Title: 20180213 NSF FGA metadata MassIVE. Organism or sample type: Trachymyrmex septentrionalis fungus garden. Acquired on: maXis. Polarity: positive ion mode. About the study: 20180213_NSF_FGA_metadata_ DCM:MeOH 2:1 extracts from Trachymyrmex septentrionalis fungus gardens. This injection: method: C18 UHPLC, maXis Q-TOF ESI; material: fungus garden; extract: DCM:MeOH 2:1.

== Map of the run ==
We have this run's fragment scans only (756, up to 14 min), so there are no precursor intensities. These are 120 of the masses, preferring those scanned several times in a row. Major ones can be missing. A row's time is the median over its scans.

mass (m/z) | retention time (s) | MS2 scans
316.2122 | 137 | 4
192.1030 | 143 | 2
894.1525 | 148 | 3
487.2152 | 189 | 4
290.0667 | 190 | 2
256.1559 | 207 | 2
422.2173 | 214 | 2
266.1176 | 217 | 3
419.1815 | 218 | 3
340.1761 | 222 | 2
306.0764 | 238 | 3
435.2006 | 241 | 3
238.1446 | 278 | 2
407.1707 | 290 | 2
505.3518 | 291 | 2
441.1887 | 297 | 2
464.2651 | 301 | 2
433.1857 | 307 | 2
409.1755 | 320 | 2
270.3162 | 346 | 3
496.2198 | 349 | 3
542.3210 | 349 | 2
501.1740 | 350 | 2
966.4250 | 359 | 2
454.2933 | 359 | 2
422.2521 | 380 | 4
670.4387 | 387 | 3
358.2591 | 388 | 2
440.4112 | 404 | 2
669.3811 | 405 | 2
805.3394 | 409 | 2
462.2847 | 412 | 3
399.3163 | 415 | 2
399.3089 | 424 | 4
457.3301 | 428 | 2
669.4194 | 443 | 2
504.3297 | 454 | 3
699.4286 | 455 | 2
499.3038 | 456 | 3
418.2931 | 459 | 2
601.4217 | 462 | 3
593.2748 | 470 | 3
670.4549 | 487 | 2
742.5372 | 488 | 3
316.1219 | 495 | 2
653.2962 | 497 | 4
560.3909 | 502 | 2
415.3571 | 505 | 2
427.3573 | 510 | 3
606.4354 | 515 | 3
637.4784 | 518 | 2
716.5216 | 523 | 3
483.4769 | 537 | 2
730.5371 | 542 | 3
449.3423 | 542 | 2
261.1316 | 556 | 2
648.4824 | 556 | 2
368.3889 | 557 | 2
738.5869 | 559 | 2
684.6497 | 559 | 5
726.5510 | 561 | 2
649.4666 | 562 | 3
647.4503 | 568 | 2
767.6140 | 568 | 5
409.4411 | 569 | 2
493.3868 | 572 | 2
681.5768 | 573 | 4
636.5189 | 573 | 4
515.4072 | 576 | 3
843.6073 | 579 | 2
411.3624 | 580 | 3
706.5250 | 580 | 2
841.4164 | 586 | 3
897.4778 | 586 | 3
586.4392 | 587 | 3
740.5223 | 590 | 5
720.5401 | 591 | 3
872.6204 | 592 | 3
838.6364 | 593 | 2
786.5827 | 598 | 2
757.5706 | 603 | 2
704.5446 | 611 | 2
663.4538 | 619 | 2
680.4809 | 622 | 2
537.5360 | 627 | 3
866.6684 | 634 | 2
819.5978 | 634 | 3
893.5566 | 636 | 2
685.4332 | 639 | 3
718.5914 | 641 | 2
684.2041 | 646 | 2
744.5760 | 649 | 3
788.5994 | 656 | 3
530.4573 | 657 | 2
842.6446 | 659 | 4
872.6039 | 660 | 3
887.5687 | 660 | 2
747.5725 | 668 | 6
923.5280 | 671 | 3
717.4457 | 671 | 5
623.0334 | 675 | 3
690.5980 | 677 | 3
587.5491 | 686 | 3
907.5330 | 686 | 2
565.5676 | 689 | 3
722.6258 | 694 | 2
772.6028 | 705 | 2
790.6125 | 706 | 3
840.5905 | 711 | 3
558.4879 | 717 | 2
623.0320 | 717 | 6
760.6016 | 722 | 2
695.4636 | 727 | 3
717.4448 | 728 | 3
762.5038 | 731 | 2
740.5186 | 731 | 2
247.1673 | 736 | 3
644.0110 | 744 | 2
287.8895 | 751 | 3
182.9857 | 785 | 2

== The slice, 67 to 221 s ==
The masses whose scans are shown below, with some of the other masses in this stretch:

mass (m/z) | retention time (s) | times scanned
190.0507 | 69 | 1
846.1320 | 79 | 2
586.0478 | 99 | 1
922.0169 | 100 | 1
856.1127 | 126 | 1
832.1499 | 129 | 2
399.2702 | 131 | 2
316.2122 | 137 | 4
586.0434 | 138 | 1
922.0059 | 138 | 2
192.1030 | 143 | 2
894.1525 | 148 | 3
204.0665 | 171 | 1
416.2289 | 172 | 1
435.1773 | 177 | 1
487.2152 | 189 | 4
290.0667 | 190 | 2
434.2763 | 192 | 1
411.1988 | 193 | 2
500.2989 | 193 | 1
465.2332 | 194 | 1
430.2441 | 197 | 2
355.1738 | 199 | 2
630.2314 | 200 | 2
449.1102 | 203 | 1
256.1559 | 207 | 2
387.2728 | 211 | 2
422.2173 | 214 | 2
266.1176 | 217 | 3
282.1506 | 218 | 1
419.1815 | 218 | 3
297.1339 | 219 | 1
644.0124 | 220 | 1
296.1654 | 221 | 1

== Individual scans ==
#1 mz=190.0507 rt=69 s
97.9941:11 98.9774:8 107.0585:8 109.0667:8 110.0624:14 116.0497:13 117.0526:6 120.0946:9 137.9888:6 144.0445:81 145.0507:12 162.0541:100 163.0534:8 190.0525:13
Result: Neutral losses: CH2O2 to 144.0445, C2H2O3 to 116.0497. Formula candidates: C10H8NO3+, score 0.85. The first would be C10H7NO3 as [M+H]+. If C10H8NO3+: fragments: 162.0541 C9H8NO2+, 144.0445 C9H6NO+, 116.0497 C8H6N+. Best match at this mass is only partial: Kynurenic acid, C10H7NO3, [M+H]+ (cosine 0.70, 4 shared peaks).

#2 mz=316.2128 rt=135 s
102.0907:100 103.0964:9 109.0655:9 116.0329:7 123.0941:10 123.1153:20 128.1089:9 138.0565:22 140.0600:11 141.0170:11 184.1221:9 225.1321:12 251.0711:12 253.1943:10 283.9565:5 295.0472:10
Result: Ion C16H30NO5+, likely [M+H]+ of C16H29NO5; structure open. This scan alone may not settle the call. Estimated probability 0.81.
Assigned peaks: 102.0907: C5H12NO+ | 109.0655: C7H9O+ | 116.0329: C4H6NO3+ | 123.1153: C9H15+ (C7H15NO5 lost) | 141.0170: C6H5O4+
Chance of each structure for C16H29NO5 [M+H]+: COC(=O)CCC(=O)OCCN1C(C)(C)CC(O)CC1(C)C (0.09) | CC1(C)CC(OC(=O)CCCC(=O)O)CC(C)(C)N1CCO (in silico) (0.03) | something else (0.88)

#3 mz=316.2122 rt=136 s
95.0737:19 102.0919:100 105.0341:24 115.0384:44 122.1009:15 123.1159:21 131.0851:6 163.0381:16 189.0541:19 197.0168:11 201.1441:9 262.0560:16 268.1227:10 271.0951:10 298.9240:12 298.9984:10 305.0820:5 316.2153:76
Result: Formula candidates: C16H30NO5+, score 0.55. The first would be C16H29NO5 as [M+H]+. If C16H30NO5+: peaks explained: 163.0381 C9H7O3+, 131.0851 C10H11+, 123.1159 C9H15+, 115.0384 C5H7O3+, 105.0341 C7H5O+, 102.0919 C5H12NO+. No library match.

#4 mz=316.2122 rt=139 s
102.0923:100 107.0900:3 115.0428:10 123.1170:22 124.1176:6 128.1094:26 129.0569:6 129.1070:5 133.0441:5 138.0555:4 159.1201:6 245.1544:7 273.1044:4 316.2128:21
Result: Ion C16H30NO5+, likely [M+H]+ of C16H29NO5; structure open. Estimated probability 0.88.
Assigned peaks: 102.0923: C5H12NO+ | 123.1170: C9H15+ (C7H15NO5 lost) | 245.1544: C16H21O2+ | 316.2128: C16H30NO5+ (precursor)
Chance of each structure for C16H29NO5 [M+H]+: COC(=O)CCC(=O)OCCN1C(C)(C)CC(O)CC1(C)C (0.11) | CC1(C)CC(OC(=O)CCCC(=O)O)CC(C)(C)N1CCO (in silico) (0.03) | COC(=O)CCC(=O)OC1CC(C)(C)N(CCO)C(C)(C)C1 (in silico) (0.03) | something else (0.83)

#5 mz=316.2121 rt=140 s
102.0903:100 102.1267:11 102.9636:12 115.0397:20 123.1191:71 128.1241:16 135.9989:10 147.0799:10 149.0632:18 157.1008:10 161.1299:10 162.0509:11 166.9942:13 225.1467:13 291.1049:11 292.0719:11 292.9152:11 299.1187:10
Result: Ion C16H30NO5+, likely [M+H]+ of C16H29NO5; structure open. This scan alone may not settle the call. Estimated probability 0.85.
Assigned peaks: 102.0903: C5H12NO+ | 102.1267: C6H16N+ | 115.0397: C5H7O3+ | 147.0799: C10H11O+ | 157.1008: C12H13+ | 225.1467: C13H21O3+ (C3H9NO2 lost)
Chance of each structure for C16H29NO5 [M+H]+: COC(=O)CCC(=O)OCCN1C(C)(C)CC(O)CC1(C)C (0.09) | CC1(C)CC(OC(=O)CCCC(=O)O)CC(C)(C)N1CCO (in silico) (0.03) | something else (0.88)

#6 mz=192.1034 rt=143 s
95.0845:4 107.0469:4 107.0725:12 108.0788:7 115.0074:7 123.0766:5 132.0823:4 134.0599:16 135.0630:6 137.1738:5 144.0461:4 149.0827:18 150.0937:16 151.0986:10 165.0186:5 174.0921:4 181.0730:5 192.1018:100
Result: Composition C11H14NO2+; not identified further. This scan alone may not settle the call.

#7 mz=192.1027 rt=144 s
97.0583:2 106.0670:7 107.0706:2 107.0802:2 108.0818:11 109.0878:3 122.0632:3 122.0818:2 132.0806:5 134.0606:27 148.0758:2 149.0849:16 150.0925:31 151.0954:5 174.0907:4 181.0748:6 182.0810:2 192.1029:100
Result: Composition C11H14NO2+; not identified further. This scan alone may not settle the call.

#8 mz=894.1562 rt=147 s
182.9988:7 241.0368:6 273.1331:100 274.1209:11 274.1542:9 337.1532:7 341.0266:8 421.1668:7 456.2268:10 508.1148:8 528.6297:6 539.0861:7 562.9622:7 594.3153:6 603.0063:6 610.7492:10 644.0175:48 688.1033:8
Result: Ion formula probably C27H43N7O19P3S+. This scan alone may not settle the call. Estimated probability 0.74.

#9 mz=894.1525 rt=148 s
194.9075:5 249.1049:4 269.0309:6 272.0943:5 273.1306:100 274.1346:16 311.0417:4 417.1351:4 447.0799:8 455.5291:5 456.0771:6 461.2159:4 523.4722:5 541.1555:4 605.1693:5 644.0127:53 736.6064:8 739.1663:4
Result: Ion formula probably C27H43N7O19P3S+. Estimated probability 0.75. Class: Fatty Acyls.
Assigned peaks: 194.9075: C3HO4P2S+

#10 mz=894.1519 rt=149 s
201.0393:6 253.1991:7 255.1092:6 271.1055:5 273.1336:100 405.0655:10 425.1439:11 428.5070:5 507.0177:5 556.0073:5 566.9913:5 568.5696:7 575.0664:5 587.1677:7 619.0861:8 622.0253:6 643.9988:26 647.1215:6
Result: Ion formula probably C27H43N7O19P3S+. Estimated probability 0.55.

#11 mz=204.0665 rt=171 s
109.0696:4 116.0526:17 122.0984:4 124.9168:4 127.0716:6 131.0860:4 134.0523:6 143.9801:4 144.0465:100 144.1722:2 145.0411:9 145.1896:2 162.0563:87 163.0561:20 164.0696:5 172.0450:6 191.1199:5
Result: Neutral losses: C2H2O to 162.0563, C2H4O2 to 144.0465. Formula: undetermined. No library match.

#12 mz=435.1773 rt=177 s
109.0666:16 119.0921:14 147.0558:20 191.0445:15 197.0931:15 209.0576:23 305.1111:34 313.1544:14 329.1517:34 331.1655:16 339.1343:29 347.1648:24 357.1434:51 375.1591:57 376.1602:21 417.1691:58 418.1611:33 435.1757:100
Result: Neutral losses: H2O to 417.1691. Formula: undetermined. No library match.

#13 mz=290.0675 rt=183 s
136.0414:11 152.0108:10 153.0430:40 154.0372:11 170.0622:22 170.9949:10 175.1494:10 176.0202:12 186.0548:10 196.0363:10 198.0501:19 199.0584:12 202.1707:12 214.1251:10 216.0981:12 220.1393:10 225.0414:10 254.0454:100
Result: Neutral losses: 2 H2O to 254.0454. Formula candidates: C11H16NO6S+, score 0.10. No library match.

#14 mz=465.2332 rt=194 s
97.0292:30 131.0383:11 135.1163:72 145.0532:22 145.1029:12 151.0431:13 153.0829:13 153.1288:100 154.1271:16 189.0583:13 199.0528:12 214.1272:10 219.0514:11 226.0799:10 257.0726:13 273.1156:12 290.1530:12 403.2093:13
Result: Small ions: 135.1163 C10H15+, 97.0292 C5H5O2+. Formula: undetermined. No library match.

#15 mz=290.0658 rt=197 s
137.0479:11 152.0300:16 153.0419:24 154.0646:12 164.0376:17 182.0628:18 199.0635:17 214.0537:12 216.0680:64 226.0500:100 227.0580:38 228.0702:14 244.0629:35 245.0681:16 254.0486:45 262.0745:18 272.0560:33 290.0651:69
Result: Ion C14H12NO6+, likely [M+H]+ of C14H11NO6; structure open. Estimated probability 0.95.
Assigned peaks: 154.0646: C11H8N+ (C3H4O6 lost) | 226.0500: C13H8NO3+ (CH2O2 + H2O lost) | 272.0560: C14H10NO5+ (H2O lost) | 290.0651: C14H12NO6+ (precursor)
Chance of each structure for C14H11NO6 [M+H]+: 3-(5-carboxy-2-hydroxyanilino)-4-hydroxybenzoic acid, O=C(O)c1ccc(O)c(Nc2cc(C(=O)O)ccc2O)c1 (0.36) | something else (0.64)

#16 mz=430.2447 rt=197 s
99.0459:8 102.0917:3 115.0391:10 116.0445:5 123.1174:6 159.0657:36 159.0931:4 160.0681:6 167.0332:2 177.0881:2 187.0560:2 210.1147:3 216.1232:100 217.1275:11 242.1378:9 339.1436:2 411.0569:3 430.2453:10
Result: Likely COC(=O)CCC(=O)OCCN1C(C)(C)CC(OC(=O)CCC(=O)OC)CC1(C)C (C21H35NO8, [M+H]+). Estimated probability 0.75.
Assigned peaks: 115.0391: C5H7O3+ (*C(=O)CCC(=O)OC) | 123.1174: C9H15+ | 159.0657: C7H11O4+ (*CCOC(=O)CCC(=O)OC) | 216.1232: C10H18NO4+ | 242.1378: C12H20NO4+ (C9H16O4 lost) | 430.2453: C21H36NO8+ (precursor)
Chance of each structure for C21H35NO8 [M+H]+: COC(=O)CCC(=O)OCCN1C(C)(C)CC(OC(=O)CCC(=O)OC)CC1(C)C (0.75) | something else (0.25)

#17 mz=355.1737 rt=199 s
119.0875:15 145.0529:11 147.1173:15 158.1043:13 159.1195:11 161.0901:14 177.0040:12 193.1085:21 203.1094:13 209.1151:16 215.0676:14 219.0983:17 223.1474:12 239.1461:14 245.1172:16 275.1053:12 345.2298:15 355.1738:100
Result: Neutral losses: C6H10O4 to 209.1151. Small ions: 147.1173 C11H15+. Formula: undetermined. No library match.

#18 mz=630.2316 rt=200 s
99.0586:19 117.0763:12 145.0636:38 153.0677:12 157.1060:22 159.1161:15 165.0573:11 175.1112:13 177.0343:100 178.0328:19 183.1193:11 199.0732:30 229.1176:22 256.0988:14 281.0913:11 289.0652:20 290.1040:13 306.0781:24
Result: Formula: undetermined. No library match.

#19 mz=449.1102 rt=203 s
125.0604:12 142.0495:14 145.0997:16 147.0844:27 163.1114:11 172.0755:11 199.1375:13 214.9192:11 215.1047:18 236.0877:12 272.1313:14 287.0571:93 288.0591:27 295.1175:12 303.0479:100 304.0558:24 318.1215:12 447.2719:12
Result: Ion formula probably C21H21O11+.

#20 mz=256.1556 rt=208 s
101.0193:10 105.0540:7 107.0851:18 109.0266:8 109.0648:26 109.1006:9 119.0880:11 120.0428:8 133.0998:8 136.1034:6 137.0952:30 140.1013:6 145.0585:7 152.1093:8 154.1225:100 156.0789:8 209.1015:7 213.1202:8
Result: Small ions: 109.1006 C8H13+, 107.0851 C8H11+, 105.0540 C4H9O3+. Formula candidates: C13H22NO4+, score 0.32. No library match.

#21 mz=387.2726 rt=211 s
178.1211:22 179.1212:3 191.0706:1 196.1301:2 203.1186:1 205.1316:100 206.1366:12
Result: Composition C20H36N4NaO2+; not identified further. Estimated probability 0.98.

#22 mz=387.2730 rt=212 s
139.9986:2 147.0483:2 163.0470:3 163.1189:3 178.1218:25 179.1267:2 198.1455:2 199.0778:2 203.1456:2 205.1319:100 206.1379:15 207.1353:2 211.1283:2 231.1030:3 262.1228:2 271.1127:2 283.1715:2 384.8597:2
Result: Composition C20H36N4NaO2+; not identified further. Estimated probability 0.98.
Assigned peaks: 178.1218: C11H16NO+

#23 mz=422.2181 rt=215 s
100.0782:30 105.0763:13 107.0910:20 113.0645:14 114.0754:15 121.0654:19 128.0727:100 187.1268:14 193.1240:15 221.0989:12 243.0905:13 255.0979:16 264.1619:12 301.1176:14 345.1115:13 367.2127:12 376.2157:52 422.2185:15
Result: Small ions: 121.0654 C8H9O+. Formula: undetermined. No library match.

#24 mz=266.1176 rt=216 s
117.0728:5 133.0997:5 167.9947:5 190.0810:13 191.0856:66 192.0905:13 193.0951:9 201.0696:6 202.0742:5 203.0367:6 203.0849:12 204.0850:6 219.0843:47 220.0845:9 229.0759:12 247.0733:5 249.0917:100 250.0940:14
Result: Composition C17H16NO2+; not identified further. This scan alone may not settle the call. Estimated probability 0.95.
Assigned peaks: 191.0856: C15H11+ (C2H5NO2 lost) | 201.0696: C16H9+ | 203.0849: C16H11+ (CH5NO2 lost) | 249.0917: C17H13O2+ (NH3 lost)

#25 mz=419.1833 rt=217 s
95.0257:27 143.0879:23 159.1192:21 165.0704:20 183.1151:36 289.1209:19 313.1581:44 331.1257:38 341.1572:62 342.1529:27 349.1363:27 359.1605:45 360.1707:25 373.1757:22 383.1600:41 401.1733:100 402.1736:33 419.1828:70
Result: Neutral losses: H2O to 401.1733, 2 H2O to 383.1600, CH2O2 to 373.1757, C2H4O2 to 359.1605. Formula candidates: C18H31N2O7S+, score 0.35. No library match.

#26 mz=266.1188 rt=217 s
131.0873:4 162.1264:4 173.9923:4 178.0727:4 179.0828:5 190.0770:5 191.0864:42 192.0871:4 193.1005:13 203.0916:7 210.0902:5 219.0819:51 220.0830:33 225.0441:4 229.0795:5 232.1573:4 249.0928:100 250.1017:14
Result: Composition C17H16NO2+; not identified further. This scan alone may not settle the call.

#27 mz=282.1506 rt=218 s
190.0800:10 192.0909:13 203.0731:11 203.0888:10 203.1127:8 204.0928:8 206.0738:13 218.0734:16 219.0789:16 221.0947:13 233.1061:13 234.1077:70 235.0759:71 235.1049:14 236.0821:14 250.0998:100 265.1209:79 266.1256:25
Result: Formula candidates: C18H20NO2+, score 0.57. The first would be C18H19NO2 as [M+H]+. If C18H20NO2+: assigned product ions: 265.1209 C18H17O2+, 221.0947 C16H13O+, 219.0789 C16H11O+. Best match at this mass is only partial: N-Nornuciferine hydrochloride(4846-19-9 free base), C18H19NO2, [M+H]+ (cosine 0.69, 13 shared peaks).

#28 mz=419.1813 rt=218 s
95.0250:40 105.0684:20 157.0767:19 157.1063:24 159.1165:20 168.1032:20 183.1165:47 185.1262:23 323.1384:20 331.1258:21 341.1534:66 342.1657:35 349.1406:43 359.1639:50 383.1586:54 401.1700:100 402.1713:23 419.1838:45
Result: Neutral losses: H2O to 401.1700, 2 H2O to 383.1586. Small ions: 159.1165 C12H15+. Formula: undetermined. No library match.

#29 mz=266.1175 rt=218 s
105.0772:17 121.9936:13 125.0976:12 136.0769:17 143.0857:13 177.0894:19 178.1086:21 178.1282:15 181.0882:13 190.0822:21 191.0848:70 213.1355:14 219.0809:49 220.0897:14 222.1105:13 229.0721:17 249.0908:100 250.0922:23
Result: Likely Anonaine, c1ccc2c(c1)CC1NCCc3cc4c(c-2c31)OCO4 or a close isomer (C17H15NO2, [M+H]+).

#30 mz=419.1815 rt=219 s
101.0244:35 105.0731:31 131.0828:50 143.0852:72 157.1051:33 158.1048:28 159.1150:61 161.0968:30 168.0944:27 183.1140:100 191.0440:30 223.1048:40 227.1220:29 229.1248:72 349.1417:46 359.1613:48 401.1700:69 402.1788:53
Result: Neutral losses: H2O to 401.1700, C2H4O2 to 359.1613. Small ions: 143.0852 C11H11+. Formula: undetermined. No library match.

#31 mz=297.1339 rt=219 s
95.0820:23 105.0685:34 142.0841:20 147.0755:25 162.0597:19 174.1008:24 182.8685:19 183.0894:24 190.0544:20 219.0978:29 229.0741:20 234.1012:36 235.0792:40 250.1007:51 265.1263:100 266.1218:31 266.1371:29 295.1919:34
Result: Small ions: 147.0755 C5H11N2O3+. Formula: undetermined. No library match.

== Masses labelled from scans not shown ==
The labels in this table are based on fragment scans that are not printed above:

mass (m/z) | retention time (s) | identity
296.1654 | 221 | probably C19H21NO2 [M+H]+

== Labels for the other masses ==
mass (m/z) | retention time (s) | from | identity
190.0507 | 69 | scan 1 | unlabelled
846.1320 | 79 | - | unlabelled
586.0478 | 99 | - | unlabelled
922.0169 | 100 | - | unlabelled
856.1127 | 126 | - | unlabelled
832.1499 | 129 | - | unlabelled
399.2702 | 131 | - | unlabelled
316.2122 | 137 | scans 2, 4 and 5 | probably C16H29NO5 [M+H]+
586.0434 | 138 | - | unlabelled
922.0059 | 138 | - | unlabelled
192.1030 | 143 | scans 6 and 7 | probably C11H14NO2+
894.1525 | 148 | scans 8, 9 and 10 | tentatively C27H43N7O19P3S+
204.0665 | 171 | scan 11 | unlabelled
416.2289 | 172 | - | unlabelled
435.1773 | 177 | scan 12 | unlabelled
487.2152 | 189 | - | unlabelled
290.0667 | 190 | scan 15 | probably C14H11NO6 [M+H]+
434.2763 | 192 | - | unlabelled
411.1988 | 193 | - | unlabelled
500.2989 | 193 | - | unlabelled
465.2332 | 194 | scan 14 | unlabelled
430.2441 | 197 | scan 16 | likely COC(=O)CCC(=O)OCCN1C(C)(C)CC(OC(=O)CCC(=O)OC)CC1(C)C, C21H35NO8 [M+H]+, usually a lab contaminant
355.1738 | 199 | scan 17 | unlabelled
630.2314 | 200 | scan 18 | unlabelled
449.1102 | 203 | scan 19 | tentatively C21H21O11+
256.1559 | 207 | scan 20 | unlabelled
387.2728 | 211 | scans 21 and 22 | C20H36N4NaO2+
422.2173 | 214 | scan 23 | unlabelled
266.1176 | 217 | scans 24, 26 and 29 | likely Anonaine or an isomer, C17H15NO2 [M+H]+
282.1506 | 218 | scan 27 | unlabelled
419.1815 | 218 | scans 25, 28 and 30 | unlabelled
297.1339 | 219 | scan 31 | unlabelled
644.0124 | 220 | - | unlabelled